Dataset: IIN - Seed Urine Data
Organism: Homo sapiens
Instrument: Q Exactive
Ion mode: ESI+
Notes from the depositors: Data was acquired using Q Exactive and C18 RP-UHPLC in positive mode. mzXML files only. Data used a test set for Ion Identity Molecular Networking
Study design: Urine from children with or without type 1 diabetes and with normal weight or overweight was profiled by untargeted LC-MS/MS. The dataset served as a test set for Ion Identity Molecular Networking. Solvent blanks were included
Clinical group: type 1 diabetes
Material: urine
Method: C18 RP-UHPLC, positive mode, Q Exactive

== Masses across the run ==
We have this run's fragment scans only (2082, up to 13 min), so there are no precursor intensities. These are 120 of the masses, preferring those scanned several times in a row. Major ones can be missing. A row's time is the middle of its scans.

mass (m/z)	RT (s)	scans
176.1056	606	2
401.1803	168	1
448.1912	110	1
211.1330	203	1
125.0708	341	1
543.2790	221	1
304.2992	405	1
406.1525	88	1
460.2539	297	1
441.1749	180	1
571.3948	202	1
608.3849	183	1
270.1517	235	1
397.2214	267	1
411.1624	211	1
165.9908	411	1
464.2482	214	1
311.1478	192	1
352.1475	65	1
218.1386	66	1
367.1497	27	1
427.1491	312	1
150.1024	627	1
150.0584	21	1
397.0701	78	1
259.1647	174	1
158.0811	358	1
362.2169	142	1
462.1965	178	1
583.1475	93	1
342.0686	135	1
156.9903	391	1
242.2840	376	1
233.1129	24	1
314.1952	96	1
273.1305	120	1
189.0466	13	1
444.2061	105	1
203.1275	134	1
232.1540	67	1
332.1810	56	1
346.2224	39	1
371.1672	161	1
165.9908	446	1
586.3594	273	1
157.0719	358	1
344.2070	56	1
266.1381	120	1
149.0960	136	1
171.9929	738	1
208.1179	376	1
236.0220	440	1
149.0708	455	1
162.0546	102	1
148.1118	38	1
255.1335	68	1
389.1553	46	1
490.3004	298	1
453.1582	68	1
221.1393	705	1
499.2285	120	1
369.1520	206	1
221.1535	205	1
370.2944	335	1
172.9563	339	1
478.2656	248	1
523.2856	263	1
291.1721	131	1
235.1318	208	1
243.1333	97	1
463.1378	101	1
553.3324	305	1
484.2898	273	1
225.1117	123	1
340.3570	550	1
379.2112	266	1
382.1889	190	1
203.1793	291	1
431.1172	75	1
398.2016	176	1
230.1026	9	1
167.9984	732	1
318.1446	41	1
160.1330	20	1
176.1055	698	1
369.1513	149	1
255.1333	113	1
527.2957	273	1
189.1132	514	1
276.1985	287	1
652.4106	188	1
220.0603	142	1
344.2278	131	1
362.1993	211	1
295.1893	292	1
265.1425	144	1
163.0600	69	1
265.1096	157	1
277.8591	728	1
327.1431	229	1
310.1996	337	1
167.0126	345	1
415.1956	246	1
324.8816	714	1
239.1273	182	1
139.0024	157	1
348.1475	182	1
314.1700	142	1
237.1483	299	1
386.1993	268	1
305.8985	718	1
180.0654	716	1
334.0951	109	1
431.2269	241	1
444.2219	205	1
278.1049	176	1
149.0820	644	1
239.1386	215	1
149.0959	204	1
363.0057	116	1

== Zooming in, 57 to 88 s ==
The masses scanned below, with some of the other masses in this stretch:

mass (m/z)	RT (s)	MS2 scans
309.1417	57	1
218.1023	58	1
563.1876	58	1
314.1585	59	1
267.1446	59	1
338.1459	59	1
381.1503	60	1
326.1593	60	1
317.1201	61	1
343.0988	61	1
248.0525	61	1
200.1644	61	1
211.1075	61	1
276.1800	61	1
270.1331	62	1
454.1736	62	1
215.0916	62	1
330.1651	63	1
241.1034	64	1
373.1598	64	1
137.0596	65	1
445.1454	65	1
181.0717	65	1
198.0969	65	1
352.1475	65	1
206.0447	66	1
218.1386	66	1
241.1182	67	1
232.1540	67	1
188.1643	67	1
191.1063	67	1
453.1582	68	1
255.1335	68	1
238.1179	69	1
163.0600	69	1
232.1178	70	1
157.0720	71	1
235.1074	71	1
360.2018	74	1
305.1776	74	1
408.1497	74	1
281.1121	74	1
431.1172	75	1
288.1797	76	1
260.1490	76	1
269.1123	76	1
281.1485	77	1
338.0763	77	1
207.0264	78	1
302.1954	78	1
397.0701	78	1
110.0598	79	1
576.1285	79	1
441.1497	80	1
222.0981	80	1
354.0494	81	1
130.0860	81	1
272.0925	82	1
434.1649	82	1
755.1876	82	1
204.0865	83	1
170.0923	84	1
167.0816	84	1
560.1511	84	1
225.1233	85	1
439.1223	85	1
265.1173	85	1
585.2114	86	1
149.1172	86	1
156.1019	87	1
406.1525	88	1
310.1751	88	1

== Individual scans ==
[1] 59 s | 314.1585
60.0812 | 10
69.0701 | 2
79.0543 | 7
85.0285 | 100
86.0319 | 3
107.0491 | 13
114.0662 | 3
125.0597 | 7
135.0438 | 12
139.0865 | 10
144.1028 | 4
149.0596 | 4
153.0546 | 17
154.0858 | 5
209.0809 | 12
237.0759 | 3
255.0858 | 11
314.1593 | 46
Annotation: C15H24NO6+; most likely C15H23NO6 as [M+H]+. No structure assigned. Likely class: Fatty Acyls.
Assigned peaks: 60.0812 = C3H10N+; 79.0543 = C6H7+; 85.0285 = C4H5O2+; 107.0491 = C7H7O+; 125.0597 = C7H9O2+; 135.0438 = C8H7O2+; 153.0546 = C8H9O3+; 154.0858 = C8H12NO2+; 209.0809 = C11H13O4+; 255.0858 = C12H15O6+ (loss of C3H9N); 314.1593 = C15H24NO6+ precursor

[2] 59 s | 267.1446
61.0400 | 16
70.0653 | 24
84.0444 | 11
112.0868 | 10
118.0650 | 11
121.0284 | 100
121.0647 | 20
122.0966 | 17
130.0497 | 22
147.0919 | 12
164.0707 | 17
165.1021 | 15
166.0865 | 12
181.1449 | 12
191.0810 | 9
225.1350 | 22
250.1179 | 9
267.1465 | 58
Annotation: Formula C12H18N4O3 ([M+H]+), rings plus double bonds: 6. No structure assigned.
Assigned peaks: 70.0653 = C4H8N+; 84.0444 = C4H6NO+; 112.0868 = C5H10N3+; 118.0650 = C8H8N+; 121.0284 = C7H5O2+; 121.0647 = C8H9O+; 122.0966 = C8H12N+; 130.0497 = C5H8NO3+; 147.0919 = C9H11N2+; 164.0707 = C9H10NO2+; 165.1021 = C9H13N2O+; 166.0865 = C9H12NO2+; 181.1449 = C9H17N4+ (loss of C3H2O3); 191.0810 = C10H11N2O2+ (loss of C2H8N2O); 225.1350 = C10H17N4O2+ (loss of C2H2O); 250.1179 = C12H16N3O3+ (loss of NH3); 267.1465 = C12H19N4O3+ precursor

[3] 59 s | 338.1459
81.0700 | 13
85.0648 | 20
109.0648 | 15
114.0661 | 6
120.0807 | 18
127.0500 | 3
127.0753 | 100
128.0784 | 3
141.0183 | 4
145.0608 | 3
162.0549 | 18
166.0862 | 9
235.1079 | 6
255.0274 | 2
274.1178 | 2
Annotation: C13H24NO9+; most likely C13H20O9 as [M+NH4]+. No structure assigned.
Assigned peaks: 81.0700 = C6H9+; 85.0648 = C5H9O+; 109.0648 = C7H9O+; 127.0753 = C7H11O2+; 141.0183 = C6H5O4+; 162.0549 = C9H8NO2+; 166.0862 = C9H12NO2+

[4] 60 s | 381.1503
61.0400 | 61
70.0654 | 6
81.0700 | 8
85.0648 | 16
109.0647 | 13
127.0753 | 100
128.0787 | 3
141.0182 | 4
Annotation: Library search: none. Ranked ion formulas (unconfirmed): C14H25N2O10+ 0.66. If right, neutral C14H24N2O10, [M+H]+. Under C14H25N2O10+: assigned ions: 141.0182 C6H5O4+, 127.0753 C7H11O2+, 109.0647 C7H9O+, 85.0648 C5H9O+, 81.0700 C6H9+, 70.0654 C4H8N+.

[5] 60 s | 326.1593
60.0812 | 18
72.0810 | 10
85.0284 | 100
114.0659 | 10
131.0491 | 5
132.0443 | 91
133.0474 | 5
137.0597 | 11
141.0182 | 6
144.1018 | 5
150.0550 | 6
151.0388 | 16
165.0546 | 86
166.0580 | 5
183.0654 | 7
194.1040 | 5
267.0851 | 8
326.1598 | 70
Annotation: C16H24NO6+; most likely C16H23NO6 as [M+H]+. No structure assigned.
Assigned peaks: 60.0812 = C3H10N+; 72.0810 = C4H10N+; 85.0284 = C4H5O2+; 131.0491 = C9H7O+; 132.0443 = C8H6NO+; 137.0597 = C8H9O2+; 141.0182 = C6H5O4+; 144.1018 = C7H14NO2+; 150.0550 = C8H8NO2+; 151.0388 = C8H7O3+; 165.0546 = C9H9O3+; 183.0654 = C9H11O4+; 267.0851 = C13H15O6+ (loss of C3H9N); 326.1598 = C16H24NO6+ precursor

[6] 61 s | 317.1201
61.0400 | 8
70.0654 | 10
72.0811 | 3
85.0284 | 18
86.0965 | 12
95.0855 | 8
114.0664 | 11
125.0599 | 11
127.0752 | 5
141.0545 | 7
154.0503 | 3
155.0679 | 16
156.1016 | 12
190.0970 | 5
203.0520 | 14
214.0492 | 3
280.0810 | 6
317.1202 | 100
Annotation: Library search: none. No confident formula. Precursor loses C6H10O5 to 155.0679. Fragments with one fitting formula: 156.1016 C8H14NO2+, 141.0545 C7H9O3+, 127.0752 C7H11O2+, 125.0599 C7H9O2+, 95.0855 C7H11+, 86.0965 C5H12N+, 85.0284 C4H5O2+, 72.0811 C4H10N+, 70.0654 C4H8N+.

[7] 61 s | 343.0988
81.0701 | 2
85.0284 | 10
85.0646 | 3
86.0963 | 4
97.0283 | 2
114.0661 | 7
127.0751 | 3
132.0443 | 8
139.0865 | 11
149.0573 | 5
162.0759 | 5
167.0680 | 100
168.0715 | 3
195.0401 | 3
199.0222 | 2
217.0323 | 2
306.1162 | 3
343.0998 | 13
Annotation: C13H20NaO9+; most likely C13H20O9 as [M+Na]+. No structure assigned.
Assigned peaks: 85.0284 = C4H5O2+; 149.0573 = C7H10NaO2+; 167.0680 = C7H12NaO3+; 343.0998 = C13H20NaO9+ precursor

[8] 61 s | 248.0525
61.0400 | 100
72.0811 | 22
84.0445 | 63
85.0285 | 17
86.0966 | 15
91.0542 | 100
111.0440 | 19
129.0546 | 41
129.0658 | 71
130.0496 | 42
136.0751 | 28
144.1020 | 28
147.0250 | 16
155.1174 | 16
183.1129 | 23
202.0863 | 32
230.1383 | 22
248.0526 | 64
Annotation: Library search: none. No confident formula. Fragments with one fitting formula: 130.0496 C5H8NO3+, 129.0658 C5H9N2O2+, 129.0546 C6H9O3+, 111.0440 C6H7O2+, 91.0542 C7H7+, 85.0285 C4H5O2+, 84.0445 C4H6NO+.

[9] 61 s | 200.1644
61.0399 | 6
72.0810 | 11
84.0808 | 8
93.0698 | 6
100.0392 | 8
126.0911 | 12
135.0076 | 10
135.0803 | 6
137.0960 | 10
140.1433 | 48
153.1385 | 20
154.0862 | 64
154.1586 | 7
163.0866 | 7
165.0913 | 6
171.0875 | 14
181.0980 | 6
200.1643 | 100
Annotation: C11H22NO2+; most likely C11H21NO2 as [M+H]+. No structure assigned.

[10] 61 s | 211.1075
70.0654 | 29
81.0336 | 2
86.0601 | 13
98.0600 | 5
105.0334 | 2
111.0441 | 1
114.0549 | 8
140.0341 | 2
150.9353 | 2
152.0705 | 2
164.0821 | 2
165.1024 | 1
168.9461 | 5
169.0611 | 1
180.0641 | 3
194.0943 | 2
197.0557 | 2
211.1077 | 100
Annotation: [M+H]+ of C10H14N2O3; a weak lead is Cyclic-Pro-hyp, O=C1C2CC(O)CN2C(=O)C2CCCN12 or something close to it. Likely class: Carboxylic acids and derivatives.
Assigned peaks: 70.0654 = C4H8N+; 81.0336 = C5H5O+; 86.0601 = C4H8NO+; 98.0600 = C5H8NO+; 105.0334 = C7H5O+; 114.0549 = C5H8NO2+ (loss of C5H7NO); 140.0341 = C6H6NO3+ (loss of C4H9N); 152.0705 = C8H10NO2+ (loss of C2H5NO); 169.0611 = C7H9N2O3+ (loss of C3H6); 211.1077 = C10H15N2O3+ precursor

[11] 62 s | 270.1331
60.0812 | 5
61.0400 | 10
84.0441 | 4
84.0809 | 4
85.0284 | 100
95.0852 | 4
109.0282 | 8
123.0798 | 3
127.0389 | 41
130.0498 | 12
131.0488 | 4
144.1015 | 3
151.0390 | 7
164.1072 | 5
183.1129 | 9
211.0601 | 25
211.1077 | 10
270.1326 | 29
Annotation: C13H20NO5+; most likely C13H19NO5 as [M+H]+. No structure assigned.
Assigned peaks: 60.0812 = C3H10N+; 85.0284 = C4H5O2+; 109.0282 = C6H5O2+; 127.0389 = C6H7O3+; 130.0498 = C5H8NO3+; 151.0390 = C8H7O3+; 164.1072 = C10H14NO+; 211.0601 = C10H11O5+ (loss of C3H9N); 270.1326 = C13H20NO5+ precursor

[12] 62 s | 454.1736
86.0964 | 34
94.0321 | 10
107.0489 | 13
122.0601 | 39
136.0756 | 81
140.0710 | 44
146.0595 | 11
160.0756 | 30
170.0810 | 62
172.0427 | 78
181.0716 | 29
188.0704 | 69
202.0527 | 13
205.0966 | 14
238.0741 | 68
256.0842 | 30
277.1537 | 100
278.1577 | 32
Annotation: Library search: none. No confident formula. Fragments with one fitting formula: 170.0810 C8H12NO3+, 140.0710 C7H10NO2+, 136.0756 C8H10NO+, 122.0601 C7H8NO+, 107.0489 C7H7O+, 86.0964 C5H12N+.

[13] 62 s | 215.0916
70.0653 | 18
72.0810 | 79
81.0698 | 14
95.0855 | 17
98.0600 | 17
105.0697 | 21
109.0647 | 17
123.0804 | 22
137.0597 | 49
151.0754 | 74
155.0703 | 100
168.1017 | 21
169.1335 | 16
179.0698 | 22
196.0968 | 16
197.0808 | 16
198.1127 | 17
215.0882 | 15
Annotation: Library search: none. No confident formula. Precursor loses H2O to 197.0808, 2 H2O to 179.0698, C2H4O2 to 155.0703, CH2O2 + H2O to 151.0754. Fragments with one fitting formula: 155.0703 C8H11O3+, 123.0804 C8H11O+, 109.0647 C7H9O+, 105.0697 C8H9+, 98.0600 C5H8NO+, 95.0855 C7H11+, 81.0698 C6H9+, 72.0810 C4H10N+, 70.0653 C4H8N+.

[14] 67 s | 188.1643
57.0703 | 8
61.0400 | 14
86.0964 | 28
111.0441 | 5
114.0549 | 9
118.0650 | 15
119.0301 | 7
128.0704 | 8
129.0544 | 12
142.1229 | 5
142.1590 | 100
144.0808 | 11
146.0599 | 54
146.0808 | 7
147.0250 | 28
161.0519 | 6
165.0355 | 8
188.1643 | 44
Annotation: C10H22NO2+; most likely C10H21NO2 as [M+H]+. No structure assigned.

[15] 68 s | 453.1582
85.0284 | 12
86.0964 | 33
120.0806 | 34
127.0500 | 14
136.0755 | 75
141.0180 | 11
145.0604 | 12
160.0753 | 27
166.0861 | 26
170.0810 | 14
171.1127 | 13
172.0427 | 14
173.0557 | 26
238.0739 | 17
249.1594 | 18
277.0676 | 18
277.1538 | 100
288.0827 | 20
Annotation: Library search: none. No confident formula. Fragments with one fitting formula: 173.0557 C6H9N2O4+, 171.1127 C8H15N2O2+, 170.0810 C8H12NO3+, 145.0604 C5H9N2O3+, 136.0755 C8H10NO+, 127.0500 C5H7N2O2+, 120.0806 C8H10N+, 86.0964 C5H12N+, 85.0284 C4H5O2+.

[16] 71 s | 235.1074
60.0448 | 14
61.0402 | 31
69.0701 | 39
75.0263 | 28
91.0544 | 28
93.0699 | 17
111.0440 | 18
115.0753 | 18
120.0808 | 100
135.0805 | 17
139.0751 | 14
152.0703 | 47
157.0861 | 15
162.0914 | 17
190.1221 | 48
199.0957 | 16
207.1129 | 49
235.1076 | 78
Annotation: C12H15N2O3+; most likely C12H14N2O3 as [M+H]+. No structure assigned.
Possible structures (probability): CYCLO(-PHE-SER), O=C1NC(Cc2ccccc2)C(=O)NC1CO as [M+H]+ 44%; Ser-phe, NC(CO)C(=O)NC(Cc1ccccc1)C(=O)O as [M+H-H2O]+ 6%; none of these 50%
Assigned peaks: 60.0448 = C2H6NO+; 69.0701 = C5H9+; 91.0544 = C7H7+; 93.0699 = C7H9+; 111.0440 = C6H7O2+; 115.0753 = C6H11O2+; 120.0808 = C8H10N+; 135.0805 = C9H11O+; 139.0751 = C8H11O2+ (loss of C4H4N2O); 152.0703 = C8H10NO2+ (loss of C4H5NO); 157.0861 = C8H13O3+ (loss of C4H2N2); 162.0914 = C10H12NO+ (loss of C2H3NO2); 207.1129 = C11H15N2O2+ (loss of CO); 235.1076 = C12H15N2O3+ precursor

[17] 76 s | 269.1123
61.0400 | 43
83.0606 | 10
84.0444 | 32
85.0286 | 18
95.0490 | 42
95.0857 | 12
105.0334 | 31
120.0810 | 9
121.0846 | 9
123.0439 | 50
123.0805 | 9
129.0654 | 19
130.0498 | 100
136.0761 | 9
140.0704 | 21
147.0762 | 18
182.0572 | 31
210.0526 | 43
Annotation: C12H17N2O5+; most likely C12H16N2O5 as [M+H]+. No structure assigned. Likely class: Carboxylic acids and derivatives.
Assigned peaks: 83.0606 = C4H7N2+; 84.0444 = C4H6NO+; 85.0286 = C4H5O2+; 95.0490 = C6H7O+; 95.0857 = C7H11+; 105.0334 = C7H5O+; 120.0810 = C8H10N+; 123.0439 = C7H7O2+; 123.0805 = C8H11O+; 129.0654 = C5H9N2O2+; 130.0498 = C5H8NO3+; 136.0761 = C8H10NO+; 140.0704 = C7H10NO2+; 147.0762 = C5H11N2O3+; 182.0572 = C9H10O4+•; 210.0526 = C10H10O5+•

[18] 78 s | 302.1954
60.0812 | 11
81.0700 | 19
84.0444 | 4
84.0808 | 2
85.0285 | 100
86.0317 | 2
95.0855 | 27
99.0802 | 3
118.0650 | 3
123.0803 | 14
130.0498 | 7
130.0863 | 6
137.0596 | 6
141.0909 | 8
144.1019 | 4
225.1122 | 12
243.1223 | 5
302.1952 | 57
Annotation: Fragments are those of a acylcarnitine. Mass fits CAR 8:1;O, C15H27NO5, as [M+H]+. The places of the oxygens and of any double bond are not determined.
Assigned peaks: 60.0812 = C3H10N+; 81.0700 = C6H9+; 85.0285 = C4H5O2+; 95.0855 = C7H11+; 123.0803 = C8H11O+; 130.0498 = C5H8NO3+; 130.0863 = C6H12NO2+; 137.0596 = C8H9O2+; 141.0909 = C8H13O2+; 225.1122 = C12H17O4+; 243.1223 = C12H19O5+ (loss of C3H9N); 302.1952 = C15H28NO5+ precursor

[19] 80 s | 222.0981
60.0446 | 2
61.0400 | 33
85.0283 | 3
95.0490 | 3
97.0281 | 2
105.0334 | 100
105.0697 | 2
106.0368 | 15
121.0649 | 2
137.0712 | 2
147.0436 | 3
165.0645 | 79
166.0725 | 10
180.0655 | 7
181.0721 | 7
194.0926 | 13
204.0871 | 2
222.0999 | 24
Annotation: Composition C9H12N5O2+; not identified further. Likely class: Pteridines and derivatives.
Assigned peaks: 165.0645 = C6H7N5O+•; 166.0725 = C6H8N5O+ (loss of C3H4O); 181.0721 = C7H9N4O2+ (loss of C2H3N); 222.0999 = C9H12N5O2+ precursor

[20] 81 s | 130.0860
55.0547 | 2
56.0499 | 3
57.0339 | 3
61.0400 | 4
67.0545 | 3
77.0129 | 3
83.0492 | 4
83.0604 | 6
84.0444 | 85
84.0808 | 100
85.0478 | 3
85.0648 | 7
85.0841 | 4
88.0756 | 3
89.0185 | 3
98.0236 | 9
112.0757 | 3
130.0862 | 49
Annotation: C6H12NO2+; most likely C6H11NO2 as [M+H]+. No structure assigned.
Assigned peaks: 84.0444 = C4H6NO+ (loss of C2H6O); 84.0808 = C5H10N+ (loss of CH2O2); 85.0648 = C5H9O+ (loss of CH3NO); 130.0862 = C6H12NO2+ precursor

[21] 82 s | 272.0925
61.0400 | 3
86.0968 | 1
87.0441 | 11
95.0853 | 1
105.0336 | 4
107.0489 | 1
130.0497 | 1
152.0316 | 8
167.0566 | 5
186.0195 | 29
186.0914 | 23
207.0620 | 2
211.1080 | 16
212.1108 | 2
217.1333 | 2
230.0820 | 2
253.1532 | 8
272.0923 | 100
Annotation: C10H19NNaO4S+; most likely C10H19NO4S as [M+Na]+. No structure assigned.
Possible structures for C10H19NO4S [M+Na]+ (probability): N-acetylfelinine*, CC(=O)NC(CSC(C)(C)CCO)C(=O)O 35%; CCCCC(O)SCC(NC(C)=O)C(=O)O (in silico) 4%; none of these 61%
Assigned peaks: 86.0968 = C5H12N+; 87.0441 = C4H7O2+; 95.0853 = C7H11+; 105.0336 = C7H5O+; 107.0489 = C7H7O+; 130.0497 = C5H8NO3+; 152.0316 = C5H7NNaO3+; 186.0195 = C5H9NNaO3S+ (loss of C5H10O); 186.0914 = C7H17NNaOS+ (loss of C3H2O3); 230.0820 = C8H17NNaO3S+ (loss of C2H2O); 272.0923 = C10H19NNaO4S+ precursor

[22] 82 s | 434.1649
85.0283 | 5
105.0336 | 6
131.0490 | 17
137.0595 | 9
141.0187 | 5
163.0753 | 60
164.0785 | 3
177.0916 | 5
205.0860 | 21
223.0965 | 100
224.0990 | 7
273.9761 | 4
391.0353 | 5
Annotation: C18H28NO11+; most likely C18H24O11 as [M+NH4]+. No structure assigned.
Assigned peaks: 85.0283 = C4H5O2+; 105.0336 = C7H5O+; 131.0490 = C9H7O+; 137.0595 = C8H9O2+; 141.0187 = C6H5O4+; 163.0753 = C10H11O2+; 177.0916 = C11H13O2+; 205.0860 = C12H13O3+; 223.0965 = C12H15O4+

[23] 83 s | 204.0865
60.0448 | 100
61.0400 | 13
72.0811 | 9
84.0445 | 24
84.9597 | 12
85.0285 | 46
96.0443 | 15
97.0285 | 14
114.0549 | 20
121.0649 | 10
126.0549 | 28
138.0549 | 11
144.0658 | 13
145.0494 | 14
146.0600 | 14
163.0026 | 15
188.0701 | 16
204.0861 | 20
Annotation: Composition C8H14NO5+; not identified further.
Assigned peaks: 60.0448 = C2H6NO+; 72.0811 = C4H10N+; 84.0445 = C4H6NO+; 85.0285 = C4H5O2+; 96.0443 = C5H6NO+; 97.0285 = C5H5O2+; 114.0549 = C5H8NO2+ (loss of C3H6O3); 126.0549 = C6H8NO2+ (loss of C2H6O3); 138.0549 = C7H8NO2+; 144.0658 = C6H10NO3+ (loss of C2H4O2); 145.0494 = C6H9O4+ (loss of C2H5NO); 204.0861 = C8H14NO5+ precursor

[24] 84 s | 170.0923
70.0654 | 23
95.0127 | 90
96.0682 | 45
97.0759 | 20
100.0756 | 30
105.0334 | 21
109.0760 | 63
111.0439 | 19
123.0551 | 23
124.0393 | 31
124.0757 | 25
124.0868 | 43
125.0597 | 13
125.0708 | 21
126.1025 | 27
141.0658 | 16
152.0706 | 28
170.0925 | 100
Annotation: C7H12N3O2+; most likely C7H11N3O2 as [M+H]+. No structure assigned.
Possible structures for C7H11N3O2 [M+H]+ (probability): 3-methylhistidine, Cn1cncc1CC(N)C(=O)O 43%; 1-Methyl-L-histidine, Cn1cnc(CC(N)C(=O)O)c1 11%; none of these 46%
Assigned peaks: 70.0654 = C4H8N+; 95.0127 = C5H3O2+ (loss of C2H9N3); 97.0759 = C5H9N2+ (loss of C2H3NO2); 100.0756 = C5H10NO+ (loss of C2H2N2O); 109.0760 = C6H9N2+ (loss of CH3NO2); 111.0439 = C6H7O2+ (loss of CH5N3); 123.0551 = C6H7N2O+ (loss of CH5NO); 124.0393 = C6H6NO2+ (loss of CH6N2); 124.0868 = C6H10N3+ (loss of CH2O2); 125.0708 = C6H9N2O+ (loss of CH3NO); 126.1025 = C6H12N3+ (loss of CO2); 141.0658 = C6H9N2O2+ (loss of CH3N); 170.0925 = C7H12N3O2+ precursor

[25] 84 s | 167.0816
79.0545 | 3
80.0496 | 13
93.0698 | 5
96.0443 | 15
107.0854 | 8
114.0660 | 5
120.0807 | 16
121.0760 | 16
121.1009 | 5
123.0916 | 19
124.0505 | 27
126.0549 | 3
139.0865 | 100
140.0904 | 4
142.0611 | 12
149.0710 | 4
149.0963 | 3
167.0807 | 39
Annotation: C8H11N2O2+; most likely C8H10N2O2 as [M+H]+. No structure assigned.
Assigned peaks: 80.0496 = C5H6N+ (loss of C3H5NO2); 93.0698 = C7H9+ (loss of CH2N2O2); 96.0443 = C5H6NO+ (loss of C3H5NO); 121.0760 = C7H9N2+ (loss of CH2O2); 123.0916 = C7H11N2+ (loss of CO2); 139.0865 = C7H11N2O+ (loss of CO); 167.0807 = C8H11N2O2+ precursor

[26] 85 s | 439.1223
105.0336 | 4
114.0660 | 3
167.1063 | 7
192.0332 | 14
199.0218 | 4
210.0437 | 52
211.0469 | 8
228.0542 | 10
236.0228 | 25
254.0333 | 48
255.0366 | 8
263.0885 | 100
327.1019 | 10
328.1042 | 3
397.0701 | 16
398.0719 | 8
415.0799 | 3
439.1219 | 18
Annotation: Tentative composition C18H24NaO11+. Another ion of the same compound would help confirm this.
Assigned peaks: 105.0336 = C7H5O+; 167.1063 = C10H15O2+; 199.0218 = C6H8NaO6+; 263.0885 = C12H16NaO5+; 439.1219 = C18H24NaO11+ precursor

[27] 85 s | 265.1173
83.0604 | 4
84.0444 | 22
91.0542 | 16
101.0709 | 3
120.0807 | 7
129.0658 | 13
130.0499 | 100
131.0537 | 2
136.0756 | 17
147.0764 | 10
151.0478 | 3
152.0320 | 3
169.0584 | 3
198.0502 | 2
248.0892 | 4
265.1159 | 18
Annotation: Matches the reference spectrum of Phenylacetylglutamine. Formula C13H16N2O4, ion [M+H]+, structure NC(=O)CCC(NC(=O)Cc1ccccc1)C(=O)O. (Organic acids and derivatives > Carboxylic acids and derivatives).
Assigned peaks: 83.0604 = C4H7N2+; 84.0444 = C4H6NO+; 91.0542 = C7H7+ benzyl/tropylium; 101.0709 = C4H9N2O+; 129.0658 = C5H9N2O2+; 130.0499 = C5H8NO3+ (piece *C(CCC(N)=O)C(=O)O); 136.0756 = C8H10NO+ (piece *NC(=O)Cc1ccccc1); 147.0764 = C5H11N2O3+ (piece *NC(CCC(N)=O)C(=O)O); 265.1159 = C13H17N2O4+ precursor

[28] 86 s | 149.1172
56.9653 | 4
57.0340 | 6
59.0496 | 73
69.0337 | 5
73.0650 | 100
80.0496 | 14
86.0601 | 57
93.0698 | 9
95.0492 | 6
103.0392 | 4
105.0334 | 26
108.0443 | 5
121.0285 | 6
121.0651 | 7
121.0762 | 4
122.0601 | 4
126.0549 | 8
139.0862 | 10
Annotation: C7H17O3+; most likely C7H16O3 as [M+H]+. No structure assigned. Likely class: Organooxygen compounds.
Assigned peaks: 57.0340 = C3H5O+; 59.0496 = C3H7O+ (loss of C4H10O2); 69.0337 = C4H5O+; 73.0650 = C4H9O+ (loss of C3H8O2)

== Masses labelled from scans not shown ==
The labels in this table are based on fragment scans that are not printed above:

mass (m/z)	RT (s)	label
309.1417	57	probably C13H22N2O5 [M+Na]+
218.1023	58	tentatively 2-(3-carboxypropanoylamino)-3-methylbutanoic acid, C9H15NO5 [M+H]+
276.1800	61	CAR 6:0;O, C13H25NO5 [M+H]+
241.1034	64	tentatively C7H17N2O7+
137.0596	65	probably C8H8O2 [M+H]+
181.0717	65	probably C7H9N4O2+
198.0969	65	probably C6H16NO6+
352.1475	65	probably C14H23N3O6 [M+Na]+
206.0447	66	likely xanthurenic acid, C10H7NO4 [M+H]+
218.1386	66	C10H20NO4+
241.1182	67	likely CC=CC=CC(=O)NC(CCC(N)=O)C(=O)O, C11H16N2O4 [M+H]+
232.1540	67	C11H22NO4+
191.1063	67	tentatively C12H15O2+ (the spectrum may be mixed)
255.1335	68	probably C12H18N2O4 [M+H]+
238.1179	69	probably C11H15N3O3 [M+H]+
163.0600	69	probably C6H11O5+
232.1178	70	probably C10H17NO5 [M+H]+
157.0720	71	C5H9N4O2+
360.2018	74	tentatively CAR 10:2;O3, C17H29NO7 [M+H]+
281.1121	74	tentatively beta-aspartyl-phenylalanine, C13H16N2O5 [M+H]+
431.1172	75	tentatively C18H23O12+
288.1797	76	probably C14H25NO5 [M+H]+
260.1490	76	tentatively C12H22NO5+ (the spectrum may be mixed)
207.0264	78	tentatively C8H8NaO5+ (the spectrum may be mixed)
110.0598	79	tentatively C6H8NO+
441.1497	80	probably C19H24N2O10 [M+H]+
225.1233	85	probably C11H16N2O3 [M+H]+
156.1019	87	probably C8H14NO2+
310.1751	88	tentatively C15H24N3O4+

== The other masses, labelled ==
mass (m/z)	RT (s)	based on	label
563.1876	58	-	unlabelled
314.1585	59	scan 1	probably C15H23NO6 [M+H]+
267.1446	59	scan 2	probably C12H18N4O3 [M+H]+
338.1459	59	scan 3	probably C13H20O9 [M+NH4]+
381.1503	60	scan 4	unlabelled
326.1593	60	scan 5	probably C16H23NO6 [M+H]+
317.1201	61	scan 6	unlabelled
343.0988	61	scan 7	probably C13H20O9 [M+Na]+
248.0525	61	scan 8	unlabelled
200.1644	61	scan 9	probably C11H21NO2 [M+H]+
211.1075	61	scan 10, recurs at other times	tentatively Cyclic-Pro-hyp or an isomer, C10H14N2O3 [M+H]+ (perhaps background, or a peak's tail)
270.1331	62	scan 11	probably C13H19NO5 [M+H]+
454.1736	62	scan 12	unlabelled
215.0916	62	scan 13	unlabelled
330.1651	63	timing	probably [M+H]+ of the molecule that gives 352.1475 (C14H23N3O6)
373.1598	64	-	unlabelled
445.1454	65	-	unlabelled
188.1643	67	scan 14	probably C10H21NO2 [M+H]+
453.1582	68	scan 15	unlabelled
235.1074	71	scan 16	probably C12H14N2O3 [M+H]+
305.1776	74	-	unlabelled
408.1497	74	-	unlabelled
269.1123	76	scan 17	probably C12H16N2O5 [M+H]+
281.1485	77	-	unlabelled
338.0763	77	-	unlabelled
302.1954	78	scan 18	CAR 8:1;O, C15H27NO5 [M+H]+
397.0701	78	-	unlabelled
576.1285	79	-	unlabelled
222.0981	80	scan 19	C9H12N5O2+
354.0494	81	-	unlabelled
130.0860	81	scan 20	probably C6H11NO2 [M+H]+
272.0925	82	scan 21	probably C10H19NO4S [M+Na]+
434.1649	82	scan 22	probably C18H24O11 [M+NH4]+
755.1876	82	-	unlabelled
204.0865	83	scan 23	C8H14NO5+
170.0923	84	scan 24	probably C7H11N3O2 [M+H]+
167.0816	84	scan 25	probably C8H10N2O2 [M+H]+
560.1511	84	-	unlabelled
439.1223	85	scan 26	tentatively C18H24NaO11+
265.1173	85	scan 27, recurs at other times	putatively Phenylacetylglutamine, C13H16N2O4 [M+H]+ (perhaps background, or a peak's tail)
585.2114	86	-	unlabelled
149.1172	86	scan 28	probably C7H16O3 [M+H]+
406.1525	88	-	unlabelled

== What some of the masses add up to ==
- At 65 s, 2 masses probably come from one molecule, C14H23N3O6: 352.1475 [M+Na]+ and 330.1651 [M+H]+.